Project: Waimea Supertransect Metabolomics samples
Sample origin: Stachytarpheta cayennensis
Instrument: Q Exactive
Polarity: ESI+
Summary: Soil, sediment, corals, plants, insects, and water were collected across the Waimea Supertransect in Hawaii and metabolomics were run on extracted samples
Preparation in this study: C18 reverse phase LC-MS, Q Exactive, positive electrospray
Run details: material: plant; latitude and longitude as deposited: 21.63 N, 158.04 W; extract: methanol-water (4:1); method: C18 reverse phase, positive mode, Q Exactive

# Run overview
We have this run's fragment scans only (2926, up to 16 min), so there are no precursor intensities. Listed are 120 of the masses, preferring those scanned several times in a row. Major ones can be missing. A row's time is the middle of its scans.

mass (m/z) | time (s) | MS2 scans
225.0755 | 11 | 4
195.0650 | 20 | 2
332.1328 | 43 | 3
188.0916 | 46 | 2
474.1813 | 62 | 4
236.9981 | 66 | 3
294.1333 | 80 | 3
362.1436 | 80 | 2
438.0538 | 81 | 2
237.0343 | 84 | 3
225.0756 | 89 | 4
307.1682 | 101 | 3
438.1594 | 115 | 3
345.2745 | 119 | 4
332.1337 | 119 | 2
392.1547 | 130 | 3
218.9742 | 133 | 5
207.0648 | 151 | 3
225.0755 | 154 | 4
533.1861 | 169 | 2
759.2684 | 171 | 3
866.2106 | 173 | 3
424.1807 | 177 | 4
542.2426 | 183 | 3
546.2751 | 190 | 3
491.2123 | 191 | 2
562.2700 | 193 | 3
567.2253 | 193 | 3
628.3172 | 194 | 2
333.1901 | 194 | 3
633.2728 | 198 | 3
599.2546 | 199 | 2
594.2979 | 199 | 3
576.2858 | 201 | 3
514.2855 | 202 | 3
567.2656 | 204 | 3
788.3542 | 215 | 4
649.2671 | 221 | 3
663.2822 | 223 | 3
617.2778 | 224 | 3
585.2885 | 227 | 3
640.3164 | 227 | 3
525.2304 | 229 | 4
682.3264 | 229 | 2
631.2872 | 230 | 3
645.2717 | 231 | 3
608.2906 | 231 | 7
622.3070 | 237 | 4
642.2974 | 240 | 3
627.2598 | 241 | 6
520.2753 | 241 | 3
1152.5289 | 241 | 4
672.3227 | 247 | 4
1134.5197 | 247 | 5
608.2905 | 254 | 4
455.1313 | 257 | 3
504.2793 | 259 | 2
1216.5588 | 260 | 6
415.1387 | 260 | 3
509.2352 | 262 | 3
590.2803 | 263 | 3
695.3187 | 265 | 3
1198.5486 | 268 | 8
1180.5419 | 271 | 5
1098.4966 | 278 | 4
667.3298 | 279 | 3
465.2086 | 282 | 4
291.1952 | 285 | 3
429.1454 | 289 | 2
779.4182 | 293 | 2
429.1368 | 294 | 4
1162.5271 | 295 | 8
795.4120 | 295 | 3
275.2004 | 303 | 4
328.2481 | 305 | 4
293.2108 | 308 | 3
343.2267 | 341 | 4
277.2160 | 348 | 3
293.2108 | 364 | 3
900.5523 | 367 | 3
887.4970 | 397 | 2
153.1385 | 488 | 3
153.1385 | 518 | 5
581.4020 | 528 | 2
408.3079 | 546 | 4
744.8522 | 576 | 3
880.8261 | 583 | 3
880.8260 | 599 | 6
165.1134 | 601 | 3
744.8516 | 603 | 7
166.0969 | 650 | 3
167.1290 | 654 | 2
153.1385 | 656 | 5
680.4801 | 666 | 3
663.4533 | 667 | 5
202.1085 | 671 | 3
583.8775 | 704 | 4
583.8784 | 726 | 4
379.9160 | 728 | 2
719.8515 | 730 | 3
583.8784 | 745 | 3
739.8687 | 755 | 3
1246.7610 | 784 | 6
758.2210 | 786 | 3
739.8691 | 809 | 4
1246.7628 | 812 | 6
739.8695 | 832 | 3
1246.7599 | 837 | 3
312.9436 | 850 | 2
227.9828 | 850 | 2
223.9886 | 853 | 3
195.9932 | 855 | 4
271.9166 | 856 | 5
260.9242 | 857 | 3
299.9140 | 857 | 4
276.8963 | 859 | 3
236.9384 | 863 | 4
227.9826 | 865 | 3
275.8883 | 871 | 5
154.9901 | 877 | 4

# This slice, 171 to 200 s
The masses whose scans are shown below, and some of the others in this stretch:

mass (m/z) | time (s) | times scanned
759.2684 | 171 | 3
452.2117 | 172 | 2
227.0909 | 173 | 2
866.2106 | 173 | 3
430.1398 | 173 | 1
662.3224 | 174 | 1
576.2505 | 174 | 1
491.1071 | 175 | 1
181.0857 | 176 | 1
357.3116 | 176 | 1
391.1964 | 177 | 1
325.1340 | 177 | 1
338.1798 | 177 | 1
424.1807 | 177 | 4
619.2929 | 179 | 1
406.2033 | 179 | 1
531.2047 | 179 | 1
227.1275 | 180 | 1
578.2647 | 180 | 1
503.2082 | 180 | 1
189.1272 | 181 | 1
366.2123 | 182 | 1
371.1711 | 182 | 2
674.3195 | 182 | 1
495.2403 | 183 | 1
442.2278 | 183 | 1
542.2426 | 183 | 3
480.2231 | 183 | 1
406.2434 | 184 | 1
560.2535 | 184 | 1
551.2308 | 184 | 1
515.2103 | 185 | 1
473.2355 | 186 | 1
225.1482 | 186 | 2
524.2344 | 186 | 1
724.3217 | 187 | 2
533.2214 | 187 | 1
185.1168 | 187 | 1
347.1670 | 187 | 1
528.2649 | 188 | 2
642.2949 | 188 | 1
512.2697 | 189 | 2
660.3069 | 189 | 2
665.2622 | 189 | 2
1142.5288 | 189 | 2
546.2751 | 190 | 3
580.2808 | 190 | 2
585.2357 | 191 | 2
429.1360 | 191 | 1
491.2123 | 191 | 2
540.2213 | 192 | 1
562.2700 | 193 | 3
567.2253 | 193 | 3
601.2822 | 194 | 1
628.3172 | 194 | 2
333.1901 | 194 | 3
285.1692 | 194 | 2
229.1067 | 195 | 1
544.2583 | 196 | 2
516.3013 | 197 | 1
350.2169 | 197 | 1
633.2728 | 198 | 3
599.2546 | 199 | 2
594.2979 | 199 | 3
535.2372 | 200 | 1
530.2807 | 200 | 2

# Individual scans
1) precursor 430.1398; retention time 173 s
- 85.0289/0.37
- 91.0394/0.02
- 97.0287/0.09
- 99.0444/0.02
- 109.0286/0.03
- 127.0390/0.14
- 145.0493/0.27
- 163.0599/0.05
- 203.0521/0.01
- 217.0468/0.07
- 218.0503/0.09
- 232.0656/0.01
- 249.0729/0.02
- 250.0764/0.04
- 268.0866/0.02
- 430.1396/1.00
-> Ion C17H26NaO11+, likely [M+Na]+ of C17H26O11; structure open. The selected precursor is its M+1 isotope peak. (p = 0.77)

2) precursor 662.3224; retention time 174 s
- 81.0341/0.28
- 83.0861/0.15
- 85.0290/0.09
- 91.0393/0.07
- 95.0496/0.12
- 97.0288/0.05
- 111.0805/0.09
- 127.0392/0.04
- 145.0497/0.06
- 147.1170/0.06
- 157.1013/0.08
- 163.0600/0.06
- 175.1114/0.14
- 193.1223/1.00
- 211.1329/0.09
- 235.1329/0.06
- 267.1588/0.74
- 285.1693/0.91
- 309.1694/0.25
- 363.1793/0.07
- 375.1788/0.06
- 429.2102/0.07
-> Ion C27H52NO17+, likely [M+NH4]+ of C27H48O17; structure open. (p = 0.79).
Peak formulas, by exact mass: 309.1694 C17H25O5+; 285.1693 C15H25O5+; 267.1588 C15H23O4+; 235.1329 C14H19O3+; 211.1329 C12H19O3+; 193.1223 C12H17O2+; 175.1114 C12H15O+; 163.0600 C6H11O5+; 157.1013 C12H13+; 147.1170 C11H15+; 145.0497 C6H9O4+; 127.0392 C6H7O3+; 111.0805 C7H11O+; 97.0288 C5H5O2+; 95.0496 C6H7O+; 91.0393 C3H7O3+; 85.0290 C4H5O2+; 83.0861 C6H11+; 81.0341 C5H5O+

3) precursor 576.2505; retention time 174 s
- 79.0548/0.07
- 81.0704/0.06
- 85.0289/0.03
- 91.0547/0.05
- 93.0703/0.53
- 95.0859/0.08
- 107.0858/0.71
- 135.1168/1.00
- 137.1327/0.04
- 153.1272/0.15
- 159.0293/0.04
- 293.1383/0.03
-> By mass alone: 135.1168 C10H15+, 107.0858 C8H11+, 95.0859 C7H11+, 93.0703 C7H9+, 91.0547 C7H7+, 81.0704 C6H9+, 79.0548 C6H7+. Candidate ion formulas, none certain: C22H42NO16+, score 0.23; C33H39NO6P+, score 0.14.

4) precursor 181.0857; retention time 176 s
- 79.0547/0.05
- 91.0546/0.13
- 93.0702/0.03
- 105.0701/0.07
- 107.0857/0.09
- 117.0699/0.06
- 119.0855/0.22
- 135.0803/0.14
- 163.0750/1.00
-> Ion C10H13O3+, likely [M+H]+ of C10H12O3; structure open. (p = 0.87).
Peak formulas, by exact mass: 163.0750 C10H11O2+ (loss of H2O); 135.0803 C9H11O+ (loss of CH2O2); 119.0855 C9H11+ (loss of CH2O3); 117.0699 C9H9+ (loss of CH2O2 + H2O); 107.0857 C8H11+ (loss of C2H2O3); 105.0701 C8H9+ (loss of C2H4O3); 91.0546 C7H7+ (loss of C3H6O3); 79.0547 C6H7+ (loss of C4H6O3)

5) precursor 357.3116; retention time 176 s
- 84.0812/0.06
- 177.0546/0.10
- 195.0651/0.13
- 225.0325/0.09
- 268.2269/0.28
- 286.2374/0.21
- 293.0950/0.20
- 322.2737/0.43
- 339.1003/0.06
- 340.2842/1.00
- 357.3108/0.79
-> Tentative composition C20H41N2O3+. (p = 0.79).
Peak formulas, by exact mass: 357.3108 C20H41N2O3+ (precursor); 340.2842 C20H38NO3+ (loss of NH3); 322.2737 C20H36NO2+ (loss of H2O + NH3); 286.2374 C16H32NO3+ (loss of C4H9N); 268.2269 C16H30NO2+ (loss of C4H11NO); 84.0812 C5H10N+

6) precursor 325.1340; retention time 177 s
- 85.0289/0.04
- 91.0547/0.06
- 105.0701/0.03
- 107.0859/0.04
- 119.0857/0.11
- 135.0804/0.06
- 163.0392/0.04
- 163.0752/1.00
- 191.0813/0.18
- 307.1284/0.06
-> By mass alone: 135.0804 C9H11O+, 119.0857 C9H11+, 91.0547 C7H7+.

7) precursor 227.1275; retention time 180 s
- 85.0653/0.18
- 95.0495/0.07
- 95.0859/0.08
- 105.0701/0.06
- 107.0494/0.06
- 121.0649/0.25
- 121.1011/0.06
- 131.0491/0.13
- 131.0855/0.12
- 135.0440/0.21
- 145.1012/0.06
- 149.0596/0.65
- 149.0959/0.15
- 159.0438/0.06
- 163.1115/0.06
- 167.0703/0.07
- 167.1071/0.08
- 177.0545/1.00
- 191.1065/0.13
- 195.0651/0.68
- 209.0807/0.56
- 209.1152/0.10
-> Ion C12H19O4+, likely [M+H]+ of C12H18O4; structure open. Much of the strong signal is not assigned to this ion.

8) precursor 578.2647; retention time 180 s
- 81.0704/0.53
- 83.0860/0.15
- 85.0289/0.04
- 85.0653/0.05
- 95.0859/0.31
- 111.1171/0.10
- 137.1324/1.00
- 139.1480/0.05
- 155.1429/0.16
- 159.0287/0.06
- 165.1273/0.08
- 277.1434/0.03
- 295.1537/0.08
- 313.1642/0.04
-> Tentative composition C22H44NO16+. Another ion of the same compound would help confirm this. (p = 0.69).
Peak formulas, by exact mass: 313.1642 C16H25O6+; 295.1537 C16H23O5+; 165.1273 C11H17O+; 159.0287 C6H7O5+; 155.1429 C10H19O+; 139.1480 C10H19+; 137.1324 C10H17+; 111.1171 C8H15+; 95.0859 C7H11+; 85.0653 C5H9O+; 85.0289 C4H5O2+; 83.0860 C6H11+; 81.0704 C6H9+

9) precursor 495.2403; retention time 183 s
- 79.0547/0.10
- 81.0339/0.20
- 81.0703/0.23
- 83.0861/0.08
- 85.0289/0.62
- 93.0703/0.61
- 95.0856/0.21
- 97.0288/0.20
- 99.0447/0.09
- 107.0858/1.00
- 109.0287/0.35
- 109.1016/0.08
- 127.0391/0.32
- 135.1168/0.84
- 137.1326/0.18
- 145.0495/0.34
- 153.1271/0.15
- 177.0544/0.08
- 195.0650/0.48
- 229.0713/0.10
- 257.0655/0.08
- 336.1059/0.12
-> Candidate ion formulas, none certain: C26H39O7S+, score 0.81. Top candidate: [M+H]+ of C26H38O7S. If C26H39O7S+: assigned product ions: 257.0655 C11H13O7+, 229.0713 C10H13O6+, 195.0650 C10H11O4+, 177.0544 C10H9O3+, 153.1271 C10H17O+, 145.0495 C6H9O4+, 137.1326 C10H17+, 135.1168 C10H15+, 127.0391 C6H7O3+, 109.1016 C8H13+, 109.0287 C6H5O2+, 107.0858 C8H11+, 99.0447 C5H7O2+, 97.0288 C5H5O2+, 95.0856 C7H11+, 93.0703 C7H9+, 85.0289 C4H5O2+, 83.0861 C6H11+, 81.0703 C6H9+, 81.0339 C5H5O+, 79.0547 C6H7+.

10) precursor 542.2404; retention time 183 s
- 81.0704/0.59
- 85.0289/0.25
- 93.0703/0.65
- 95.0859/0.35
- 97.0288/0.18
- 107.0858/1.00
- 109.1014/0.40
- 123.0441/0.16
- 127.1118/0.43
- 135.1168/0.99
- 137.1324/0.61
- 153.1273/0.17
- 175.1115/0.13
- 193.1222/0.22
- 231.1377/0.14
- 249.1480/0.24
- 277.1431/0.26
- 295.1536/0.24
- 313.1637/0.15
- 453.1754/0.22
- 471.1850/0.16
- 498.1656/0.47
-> By mass alone: 153.1273 C10H17O+, 137.1324 C10H17+, 135.1168 C10H15+, 127.1118 C8H15O+, 123.0441 C7H7O2+, 109.1014 C8H13+, 107.0858 C8H11+, 97.0288 C5H5O2+, 95.0859 C7H11+, 93.0703 C7H9+, 85.0289 C4H5O2+, 81.0704 C6H9+. Candidate ion formulas, none certain: C26H40NO9S+, score 0.45.

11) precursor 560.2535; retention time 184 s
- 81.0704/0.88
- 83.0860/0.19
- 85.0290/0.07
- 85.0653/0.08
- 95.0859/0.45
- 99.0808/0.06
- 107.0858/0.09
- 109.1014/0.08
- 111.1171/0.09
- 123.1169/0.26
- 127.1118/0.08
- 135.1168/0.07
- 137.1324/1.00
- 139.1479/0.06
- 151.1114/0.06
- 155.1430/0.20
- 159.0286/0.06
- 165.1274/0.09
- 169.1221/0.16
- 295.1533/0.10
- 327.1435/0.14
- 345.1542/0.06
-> Ion C22H42NO15+, likely [M+NH4]+ of C22H38O15; structure open. This scan alone may not settle the call. (p = 0.80).
Peak formulas, by exact mass: 169.1221 C10H17O2+; 165.1274 C11H17O+; 159.0286 C6H7O5+; 155.1430 C10H19O+; 151.1114 C10H15O+; 139.1479 C10H19+; 137.1324 C10H17+; 135.1168 C10H15+; 127.1118 C8H15O+; 123.1169 C9H15+; 111.1171 C8H15+; 109.1014 C8H13+; 107.0858 C8H11+; 99.0808 C6H11O+; 95.0859 C7H11+; 85.0653 C5H9O+; 85.0290 C4H5O2+; 83.0860 C6H11+; 81.0704 C6H9+

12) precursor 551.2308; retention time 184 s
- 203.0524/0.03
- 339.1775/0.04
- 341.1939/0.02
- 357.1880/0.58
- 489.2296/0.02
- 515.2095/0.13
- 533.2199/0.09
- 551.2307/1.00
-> Ion C22H40NaO14+, likely [M+Na]+ of C22H40O14; structure open. (p = 0.73).
Peak formulas, by exact mass: 551.2307 C22H40NaO14+ (precursor); 533.2199 C22H38NaO13+ (loss of H2O); 357.1880 C16H30NaO7+ (loss of C6H10O7); 339.1775 C16H28NaO6+; 203.0524 C6H12NaO6+

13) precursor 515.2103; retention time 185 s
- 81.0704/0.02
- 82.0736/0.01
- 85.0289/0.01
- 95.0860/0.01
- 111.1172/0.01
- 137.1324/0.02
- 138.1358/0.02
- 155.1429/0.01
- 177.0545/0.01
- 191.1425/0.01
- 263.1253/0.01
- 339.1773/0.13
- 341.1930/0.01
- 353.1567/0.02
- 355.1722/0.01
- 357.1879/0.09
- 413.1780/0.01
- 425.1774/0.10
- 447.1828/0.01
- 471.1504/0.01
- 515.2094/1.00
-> Tentative composition C22H36NaO12+. (p = 0.73).
Peak formulas, by exact mass: 515.2094 C22H36NaO12+ (precursor); 425.1774 C19H30NaO9+ (loss of C3H6O3); 413.1780 C18H30NaO9+ (loss of C4H6O3); 357.1879 C16H30NaO7+ (loss of C6H6O5); 355.1722 C16H28NaO7+ (loss of C6H8O5); 353.1567 C16H26NaO7+ (loss of C6H10O5); 341.1930 C16H30NaO6+ (loss of C6H6O6); 339.1773 C16H28NaO6+ (loss of C6H8O6); 263.1253 C13H20NaO4+; 191.1425 C13H19O+; 177.0545 C10H9O3+; 155.1429 C10H19O+; 137.1324 C10H17+; 111.1172 C8H15+; 95.0860 C7H11+; 85.0289 C4H5O2+; 81.0704 C6H9+

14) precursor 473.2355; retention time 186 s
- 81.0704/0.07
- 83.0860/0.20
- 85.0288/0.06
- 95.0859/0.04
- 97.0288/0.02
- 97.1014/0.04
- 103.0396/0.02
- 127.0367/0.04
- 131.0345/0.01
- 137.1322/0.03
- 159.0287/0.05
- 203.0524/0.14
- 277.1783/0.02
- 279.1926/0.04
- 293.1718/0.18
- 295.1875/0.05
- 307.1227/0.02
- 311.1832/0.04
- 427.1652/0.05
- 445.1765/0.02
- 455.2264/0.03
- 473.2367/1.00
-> Tentative composition C21H38NaO10+. This scan alone may not settle the call. (p = 0.68).
Peak formulas, by exact mass: 473.2367 C21H38NaO10+ (precursor); 455.2264 C21H36NaO9+ (loss of H2O); 311.1832 C15H28NaO5+ (loss of C6H10O5); 295.1875 C15H28NaO4+ (loss of C6H10O6); 293.1718 C15H26NaO4+ (loss of C6H12O6); 279.1926 C15H28NaO3+ (loss of C6H10O7); 277.1783 C15H26NaO3+ (loss of C6H12O7); 203.0524 C6H12NaO6+; 159.0287 C6H7O5+; 137.1322 C10H17+; 131.0345 C5H7O4+; 127.0367 C4H8NaO3+; 103.0396 C4H7O3+; 97.1014 C7H13+; 97.0288 C5H5O2+; 95.0859 C7H11+; 85.0288 C4H5O2+; 83.0860 C6H11+; 81.0704 C6H9+

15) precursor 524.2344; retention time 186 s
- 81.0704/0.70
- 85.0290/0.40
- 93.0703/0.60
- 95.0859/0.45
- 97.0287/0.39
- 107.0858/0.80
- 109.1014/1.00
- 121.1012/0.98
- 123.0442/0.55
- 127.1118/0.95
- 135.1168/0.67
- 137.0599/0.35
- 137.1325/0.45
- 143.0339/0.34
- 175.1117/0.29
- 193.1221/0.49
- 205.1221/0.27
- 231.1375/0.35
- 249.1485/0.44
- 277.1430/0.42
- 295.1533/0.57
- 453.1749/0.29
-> Ion C22H38NO13+, likely [M+NH4]+ of C22H34O13; structure open. This scan alone may not settle the call. (p = 0.85).
Peak formulas, by exact mass: 453.1749 C22H29O10+; 277.1430 C16H21O4+; 249.1485 C15H21O3+; 231.1375 C15H19O2+; 205.1221 C13H17O2+; 193.1221 C12H17O2+; 175.1117 C12H15O+; 143.0339 C6H7O4+; 137.1325 C10H17+; 137.0599 C8H9O2+; 135.1168 C10H15+; 127.1118 C8H15O+; 123.0442 C7H7O2+; 121.1012 C9H13+; 109.1014 C8H13+; 107.0858 C8H11+; 97.0287 C5H5O2+; 95.0859 C7H11+; 93.0703 C7H9+; 85.0290 C4H5O2+; 81.0704 C6H9+

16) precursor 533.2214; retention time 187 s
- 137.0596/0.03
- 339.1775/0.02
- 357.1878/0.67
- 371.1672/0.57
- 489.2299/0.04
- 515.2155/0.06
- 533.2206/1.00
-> Tentative composition C22H38NaO13+. This scan alone may not settle the call. (p = 0.72).
Peak formulas, by exact mass: 533.2206 C22H38NaO13+ (precursor); 489.2299 C21H38NaO11+ (loss of CO2); 371.1672 C16H28NaO8+ (loss of C6H10O5); 357.1878 C16H30NaO7+ (loss of C6H8O6); 137.0596 C8H9O2+
Candidates for C22H38O13 [M+Na]+, with the chance of each: CC(C)CC(=O)OC1C(CO)OC(OC2(CO)OC(CO)C(O)C2O)C(OC(=O)CC(C)C)C1O (4%); CCC(C)C(=O)OC1C(O)C(OC2(CO)OC(CO)C(O)C2O)OC(CO)C1OC(=O)CC(C)C (4%); CC(C)CC(=O)OC1C(CO)OC(OC2(CO)OC(CO)C(O)C2O)C(O)C1OC(=O)CC(C)C (4%); CCC(C)C(=O)OC1C(CO)OC(OC2(CO)OC(CO)C(O)C2O)C(OC(=O)C(C)CC)C1O (3%); not listed (85%)

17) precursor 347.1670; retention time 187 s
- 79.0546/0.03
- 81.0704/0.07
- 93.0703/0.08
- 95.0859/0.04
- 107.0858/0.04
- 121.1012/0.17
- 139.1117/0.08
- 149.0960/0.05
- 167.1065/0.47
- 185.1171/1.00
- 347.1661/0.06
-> Ion C14H28NaO8+, likely [M+Na]+ of C14H28O8; structure open. Another ion of the same compound would help confirm this. (p = 0.72).
Peak formulas, by exact mass: 347.1661 C14H28NaO8+ (precursor); 185.1171 C10H17O3+; 167.1065 C10H15O2+; 149.0960 C10H13O+; 139.1117 C9H15O+; 121.1012 C9H13+; 93.0703 C7H9+; 81.0704 C6H9+

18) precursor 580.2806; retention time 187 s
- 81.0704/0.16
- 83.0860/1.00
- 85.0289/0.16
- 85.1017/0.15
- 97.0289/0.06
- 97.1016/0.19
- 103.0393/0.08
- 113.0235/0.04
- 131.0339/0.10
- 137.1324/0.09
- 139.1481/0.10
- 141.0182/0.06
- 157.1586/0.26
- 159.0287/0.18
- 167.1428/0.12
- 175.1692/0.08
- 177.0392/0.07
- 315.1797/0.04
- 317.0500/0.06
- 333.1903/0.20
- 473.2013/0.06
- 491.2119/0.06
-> Tentative composition C22H46NO16+. (p = 0.50).
Peak formulas, by exact mass: 491.2119 C22H35O12+; 317.0500 C12H13O10+; 315.1797 C16H27O6+; 177.0392 C6H9O6+; 175.1692 C10H23O2+; 167.1428 C11H19O+; 159.0287 C6H7O5+; 157.1586 C10H21O+; 141.0182 C6H5O4+; 139.1481 C10H19+; 137.1324 C10H17+; 131.0339 C5H7O4+; 113.0235 C5H5O3+; 103.0393 C4H7O3+; 97.1016 C7H13+; 97.0289 C5H5O2+; 85.1017 C6H13+; 85.0289 C4H5O2+; 83.0860 C6H11+; 81.0704 C6H9+

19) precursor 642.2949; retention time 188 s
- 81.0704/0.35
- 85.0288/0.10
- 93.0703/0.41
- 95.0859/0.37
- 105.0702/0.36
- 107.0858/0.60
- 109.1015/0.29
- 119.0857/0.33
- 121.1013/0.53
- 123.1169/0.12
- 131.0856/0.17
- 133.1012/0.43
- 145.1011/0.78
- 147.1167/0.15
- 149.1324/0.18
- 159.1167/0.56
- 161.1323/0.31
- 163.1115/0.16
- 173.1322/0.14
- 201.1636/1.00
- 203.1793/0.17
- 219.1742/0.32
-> Candidate ion formulas, none certain: C27H48NO16+, score 0.61. If C27H48NO16+: fragment formulas: 219.1742 C15H23O+, 203.1793 C15H23+, 201.1636 C15H21+, 173.1322 C13H17+, 163.1115 C11H15O+, 161.1323 C12H17+, 159.1167 C12H15+, 149.1324 C11H17+, 147.1167 C11H15+, 145.1011 C11H13+, 133.1012 C10H13+, 131.0856 C10H11+, 123.1169 C9H15+, 121.1013 C9H13+, 119.0857 C9H11+, 109.1015 C8H13+, 107.0858 C8H11+, 105.0702 C8H9+, 95.0859 C7H11+, 93.0703 C7H9+, 85.0288 C4H5O2+, 81.0704 C6H9+.

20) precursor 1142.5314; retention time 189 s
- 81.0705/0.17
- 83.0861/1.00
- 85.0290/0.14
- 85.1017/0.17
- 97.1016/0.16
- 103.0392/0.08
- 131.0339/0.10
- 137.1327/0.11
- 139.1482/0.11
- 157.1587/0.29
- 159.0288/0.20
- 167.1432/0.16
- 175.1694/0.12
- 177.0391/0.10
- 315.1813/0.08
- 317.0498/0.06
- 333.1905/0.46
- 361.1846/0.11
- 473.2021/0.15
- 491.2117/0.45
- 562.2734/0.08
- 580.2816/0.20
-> By mass alone: 167.1432 C11H19O+, 157.1587 C10H21O+, 139.1482 C10H19+, 137.1327 C10H17+, 103.0392 C4H7O3+, 97.1016 C7H13+, 85.1017 C6H13+, 85.0290 C4H5O2+, 83.0861 C6H11+, 81.0705 C6H9+.

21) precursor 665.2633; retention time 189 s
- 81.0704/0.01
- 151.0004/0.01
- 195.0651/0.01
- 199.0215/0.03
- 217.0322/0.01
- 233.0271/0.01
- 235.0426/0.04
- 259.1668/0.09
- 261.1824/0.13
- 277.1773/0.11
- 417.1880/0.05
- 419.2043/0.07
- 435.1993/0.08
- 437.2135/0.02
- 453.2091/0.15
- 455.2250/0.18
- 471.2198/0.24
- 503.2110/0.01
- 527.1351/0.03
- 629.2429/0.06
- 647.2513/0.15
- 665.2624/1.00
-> Mass differences fit 2 H2O to 629.2429. By mass alone: 81.0704 C6H9+.

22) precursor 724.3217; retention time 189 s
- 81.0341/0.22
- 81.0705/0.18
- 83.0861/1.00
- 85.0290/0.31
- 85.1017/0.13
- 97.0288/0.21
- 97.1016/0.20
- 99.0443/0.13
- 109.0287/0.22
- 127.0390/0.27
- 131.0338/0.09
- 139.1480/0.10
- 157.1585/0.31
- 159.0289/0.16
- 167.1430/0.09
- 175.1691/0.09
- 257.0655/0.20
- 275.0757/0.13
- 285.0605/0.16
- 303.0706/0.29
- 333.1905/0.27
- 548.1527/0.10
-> By mass alone: 167.1430 C11H19O+, 139.1480 C10H19+, 127.0390 C6H7O3+, 109.0287 C6H5O2+, 99.0443 C5H7O2+, 97.1016 C7H13+, 97.0288 C5H5O2+, 85.1017 C6H13+, 85.0290 C4H5O2+, 83.0861 C6H11+, 81.0705 C6H9+, 81.0341 C5H5O+. Candidate ion formulas, none certain: C28H54NO20+, score 0.39; C32H56NO13P2+, score 0.13.

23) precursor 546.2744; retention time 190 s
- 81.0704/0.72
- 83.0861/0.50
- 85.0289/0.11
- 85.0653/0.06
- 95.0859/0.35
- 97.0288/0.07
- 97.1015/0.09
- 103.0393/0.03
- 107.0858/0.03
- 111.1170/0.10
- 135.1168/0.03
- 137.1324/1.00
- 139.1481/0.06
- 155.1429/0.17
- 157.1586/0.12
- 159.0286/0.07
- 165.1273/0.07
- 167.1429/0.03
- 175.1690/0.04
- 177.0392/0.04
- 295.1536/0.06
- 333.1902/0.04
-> Ion C22H44NO14+, likely [M+NH4]+ of C22H40O14; structure open. (p = 0.85).
Peak formulas, by exact mass: 333.1902 C16H29O7+; 295.1536 C16H23O5+; 177.0392 C6H9O6+; 175.1690 C10H23O2+; 165.1273 C11H17O+; 159.0286 C6H7O5+; 157.1586 C10H21O+; 155.1429 C10H19O+; 139.1481 C10H19+; 137.1324 C10H17+; 111.1170 C8H15+; 97.1015 C7H13+; 97.0288 C5H5O2+; 95.0859 C7H11+; 85.0653 C5H9O+; 85.0289 C4H5O2+; 83.0861 C6H11+; 81.0704 C6H9+

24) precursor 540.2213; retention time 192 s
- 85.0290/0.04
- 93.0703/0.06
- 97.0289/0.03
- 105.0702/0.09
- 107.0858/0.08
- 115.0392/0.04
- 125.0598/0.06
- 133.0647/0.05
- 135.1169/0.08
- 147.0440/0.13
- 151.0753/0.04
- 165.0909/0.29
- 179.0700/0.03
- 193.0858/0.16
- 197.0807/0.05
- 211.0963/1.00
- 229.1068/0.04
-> By mass alone: 135.1169 C10H15+, 125.0598 C7H9O2+, 107.0858 C8H11+, 105.0702 C8H9+, 93.0703 C7H9+. Candidate ion formulas, none certain: C29H34NO9+, score 0.28.

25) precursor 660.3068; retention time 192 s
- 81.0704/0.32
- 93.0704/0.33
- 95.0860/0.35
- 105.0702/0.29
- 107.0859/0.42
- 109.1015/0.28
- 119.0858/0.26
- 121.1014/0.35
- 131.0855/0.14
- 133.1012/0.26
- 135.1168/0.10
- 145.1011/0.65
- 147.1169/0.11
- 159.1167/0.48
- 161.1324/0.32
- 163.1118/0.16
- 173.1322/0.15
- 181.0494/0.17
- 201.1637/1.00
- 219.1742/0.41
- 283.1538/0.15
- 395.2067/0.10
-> Candidate ion formulas, none certain: C27H50NO17+, score 0.79. Top candidate: [M+NH4]+ of C27H46O17. If C27H50NO17+: assigned product ions: 283.1538 C15H23O5+, 219.1742 C15H23O+, 201.1637 C15H21+, 181.0494 C9H9O4+, 173.1322 C13H17+, 163.1118 C11H15O+, 161.1324 C12H17+, 159.1167 C12H15+, 147.1169 C11H15+, 145.1011 C11H13+, 135.1168 C10H15+, 133.1012 C10H13+, 131.0855 C10H11+, 121.1014 C9H13+, 119.0858 C9H11+, 109.1015 C8H13+, 107.0859 C8H11+, 105.0702 C8H9+, 95.0860 C7H11+, 93.0704 C7H9+, 81.0704 C6H9+.

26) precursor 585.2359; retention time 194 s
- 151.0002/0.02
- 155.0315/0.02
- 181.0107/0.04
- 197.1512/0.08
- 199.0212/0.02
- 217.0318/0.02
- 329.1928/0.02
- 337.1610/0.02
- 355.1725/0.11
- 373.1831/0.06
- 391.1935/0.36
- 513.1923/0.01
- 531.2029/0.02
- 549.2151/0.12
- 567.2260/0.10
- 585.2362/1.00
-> Tentative composition C22H42NaO16+. Another ion of the same compound would help confirm this. (p = 0.80).
Peak formulas, by exact mass: 585.2362 C22H42NaO16+ (precursor); 567.2260 C22H40NaO15+ (loss of H2O); 391.1935 C16H32NaO9+ (loss of C6H10O7); 373.1831 C16H30NaO8+; 355.1725 C16H28NaO7+; 329.1928 C15H30NaO6+; 217.0318 C6H10NaO7+; 199.0212 C6H8NaO6+; 197.1512 C10H22NaO2+; 155.0315 C5H8NaO4+

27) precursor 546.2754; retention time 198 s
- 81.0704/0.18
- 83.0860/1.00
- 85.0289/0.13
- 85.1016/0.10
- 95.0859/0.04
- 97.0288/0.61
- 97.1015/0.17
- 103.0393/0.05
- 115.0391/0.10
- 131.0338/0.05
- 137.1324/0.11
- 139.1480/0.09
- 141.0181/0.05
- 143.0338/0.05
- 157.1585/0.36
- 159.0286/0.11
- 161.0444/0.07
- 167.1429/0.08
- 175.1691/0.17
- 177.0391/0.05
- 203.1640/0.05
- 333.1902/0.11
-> Ion C22H44NO14+, likely [M+NH4]+ of C22H40O14; structure open. This scan alone may not settle the call. (p = 0.73).
Peak formulas, by exact mass: 333.1902 C16H29O7+; 203.1640 C11H23O3+; 177.0391 C6H9O6+; 175.1691 C10H23O2+; 167.1429 C11H19O+; 161.0444 C6H9O5+; 159.0286 C6H7O5+; 157.1585 C10H21O+; 143.0338 C6H7O4+; 141.0181 C6H5O4+; 139.1480 C10H19+; 137.1324 C10H17+; 131.0338 C5H7O4+; 115.0391 C5H7O3+; 103.0393 C4H7O3+; 97.1015 C7H13+; 97.0288 C5H5O2+; 95.0859 C7H11+; 85.1016 C6H13+; 85.0289 C4H5O2+; 83.0860 C6H11+; 81.0704 C6H9+

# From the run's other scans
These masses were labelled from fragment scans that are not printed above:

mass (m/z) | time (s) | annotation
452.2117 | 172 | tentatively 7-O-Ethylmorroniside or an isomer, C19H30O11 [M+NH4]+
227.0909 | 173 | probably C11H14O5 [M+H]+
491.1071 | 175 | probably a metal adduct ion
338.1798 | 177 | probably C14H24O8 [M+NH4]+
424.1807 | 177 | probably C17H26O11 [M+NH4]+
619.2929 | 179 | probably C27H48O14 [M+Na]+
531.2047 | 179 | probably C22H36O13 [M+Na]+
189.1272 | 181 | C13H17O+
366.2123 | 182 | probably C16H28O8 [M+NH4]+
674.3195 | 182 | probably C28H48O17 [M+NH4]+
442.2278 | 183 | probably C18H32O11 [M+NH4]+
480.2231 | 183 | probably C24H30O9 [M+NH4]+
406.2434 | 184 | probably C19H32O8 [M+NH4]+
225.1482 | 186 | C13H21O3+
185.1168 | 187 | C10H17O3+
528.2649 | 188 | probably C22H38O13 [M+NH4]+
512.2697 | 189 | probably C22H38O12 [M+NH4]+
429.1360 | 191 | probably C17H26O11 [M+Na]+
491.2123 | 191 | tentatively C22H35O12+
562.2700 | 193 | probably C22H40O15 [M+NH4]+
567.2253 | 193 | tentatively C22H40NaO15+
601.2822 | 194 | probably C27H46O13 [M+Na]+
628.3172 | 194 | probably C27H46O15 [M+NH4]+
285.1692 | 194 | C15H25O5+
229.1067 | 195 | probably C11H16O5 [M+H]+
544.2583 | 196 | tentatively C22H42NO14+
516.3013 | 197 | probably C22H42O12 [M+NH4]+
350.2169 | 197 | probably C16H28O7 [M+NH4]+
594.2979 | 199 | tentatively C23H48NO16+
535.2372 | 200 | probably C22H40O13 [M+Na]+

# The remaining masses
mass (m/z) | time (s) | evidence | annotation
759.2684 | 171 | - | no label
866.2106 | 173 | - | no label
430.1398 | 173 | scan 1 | perhaps an isotope peak of C17H26NaO11+
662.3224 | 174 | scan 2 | probably C27H48O17 [M+NH4]+
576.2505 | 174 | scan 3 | no label
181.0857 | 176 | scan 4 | probably C10H12O3 [M+H]+
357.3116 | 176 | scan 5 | tentatively C20H41N2O3+
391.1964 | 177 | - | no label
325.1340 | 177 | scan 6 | no label
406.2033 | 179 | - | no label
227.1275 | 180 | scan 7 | probably C12H18O4 [M+H]+ (the spectrum may be mixed)
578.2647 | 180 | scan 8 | tentatively C22H44NO16+
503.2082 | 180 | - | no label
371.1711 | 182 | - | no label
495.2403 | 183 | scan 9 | no label
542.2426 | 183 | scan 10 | no label
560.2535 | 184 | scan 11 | probably C22H38O15 [M+NH4]+
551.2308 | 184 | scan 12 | probably C22H40O14 [M+Na]+
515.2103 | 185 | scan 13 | tentatively C22H36NaO12+
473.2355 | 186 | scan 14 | tentatively C21H38NaO10+
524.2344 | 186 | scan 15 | probably C22H34O13 [M+NH4]+
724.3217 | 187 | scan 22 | no label
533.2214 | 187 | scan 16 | tentatively C22H38NaO13+
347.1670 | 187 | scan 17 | probably C14H28O8 [M+Na]+
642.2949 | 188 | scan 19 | no label
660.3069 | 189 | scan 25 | no label
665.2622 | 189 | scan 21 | no label
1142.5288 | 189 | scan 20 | no label
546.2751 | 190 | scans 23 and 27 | probably C22H40O14 [M+NH4]+
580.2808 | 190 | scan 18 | tentatively C22H46NO16+
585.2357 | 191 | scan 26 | tentatively C22H42NaO16+
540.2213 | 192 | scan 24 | no label
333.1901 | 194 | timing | probably [M+H]+ of the molecule that gives 350.2169 (C16H28O7)
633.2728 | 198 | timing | probably [M+Na]+ of the molecule that gives 628.3172 (C27H46O15)
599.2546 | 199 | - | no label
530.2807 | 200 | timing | probably [M+NH4]+ of the molecule that gives 535.2372 (C22H40O13)

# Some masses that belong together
- At 194 s, 2 masses probably come from one molecule, C27H46O15: 628.3172 [M+NH4]+ and 633.2728 [M+Na]+.
- At 197 s, 2 masses probably come from one molecule, C16H28O7: 350.2169 [M+NH4]+ and 333.1901 [M+H]+.
- At 200 s, 2 masses probably come from one molecule, C22H40O13: 535.2372 [M+Na]+ and 530.2807 [M+NH4]+.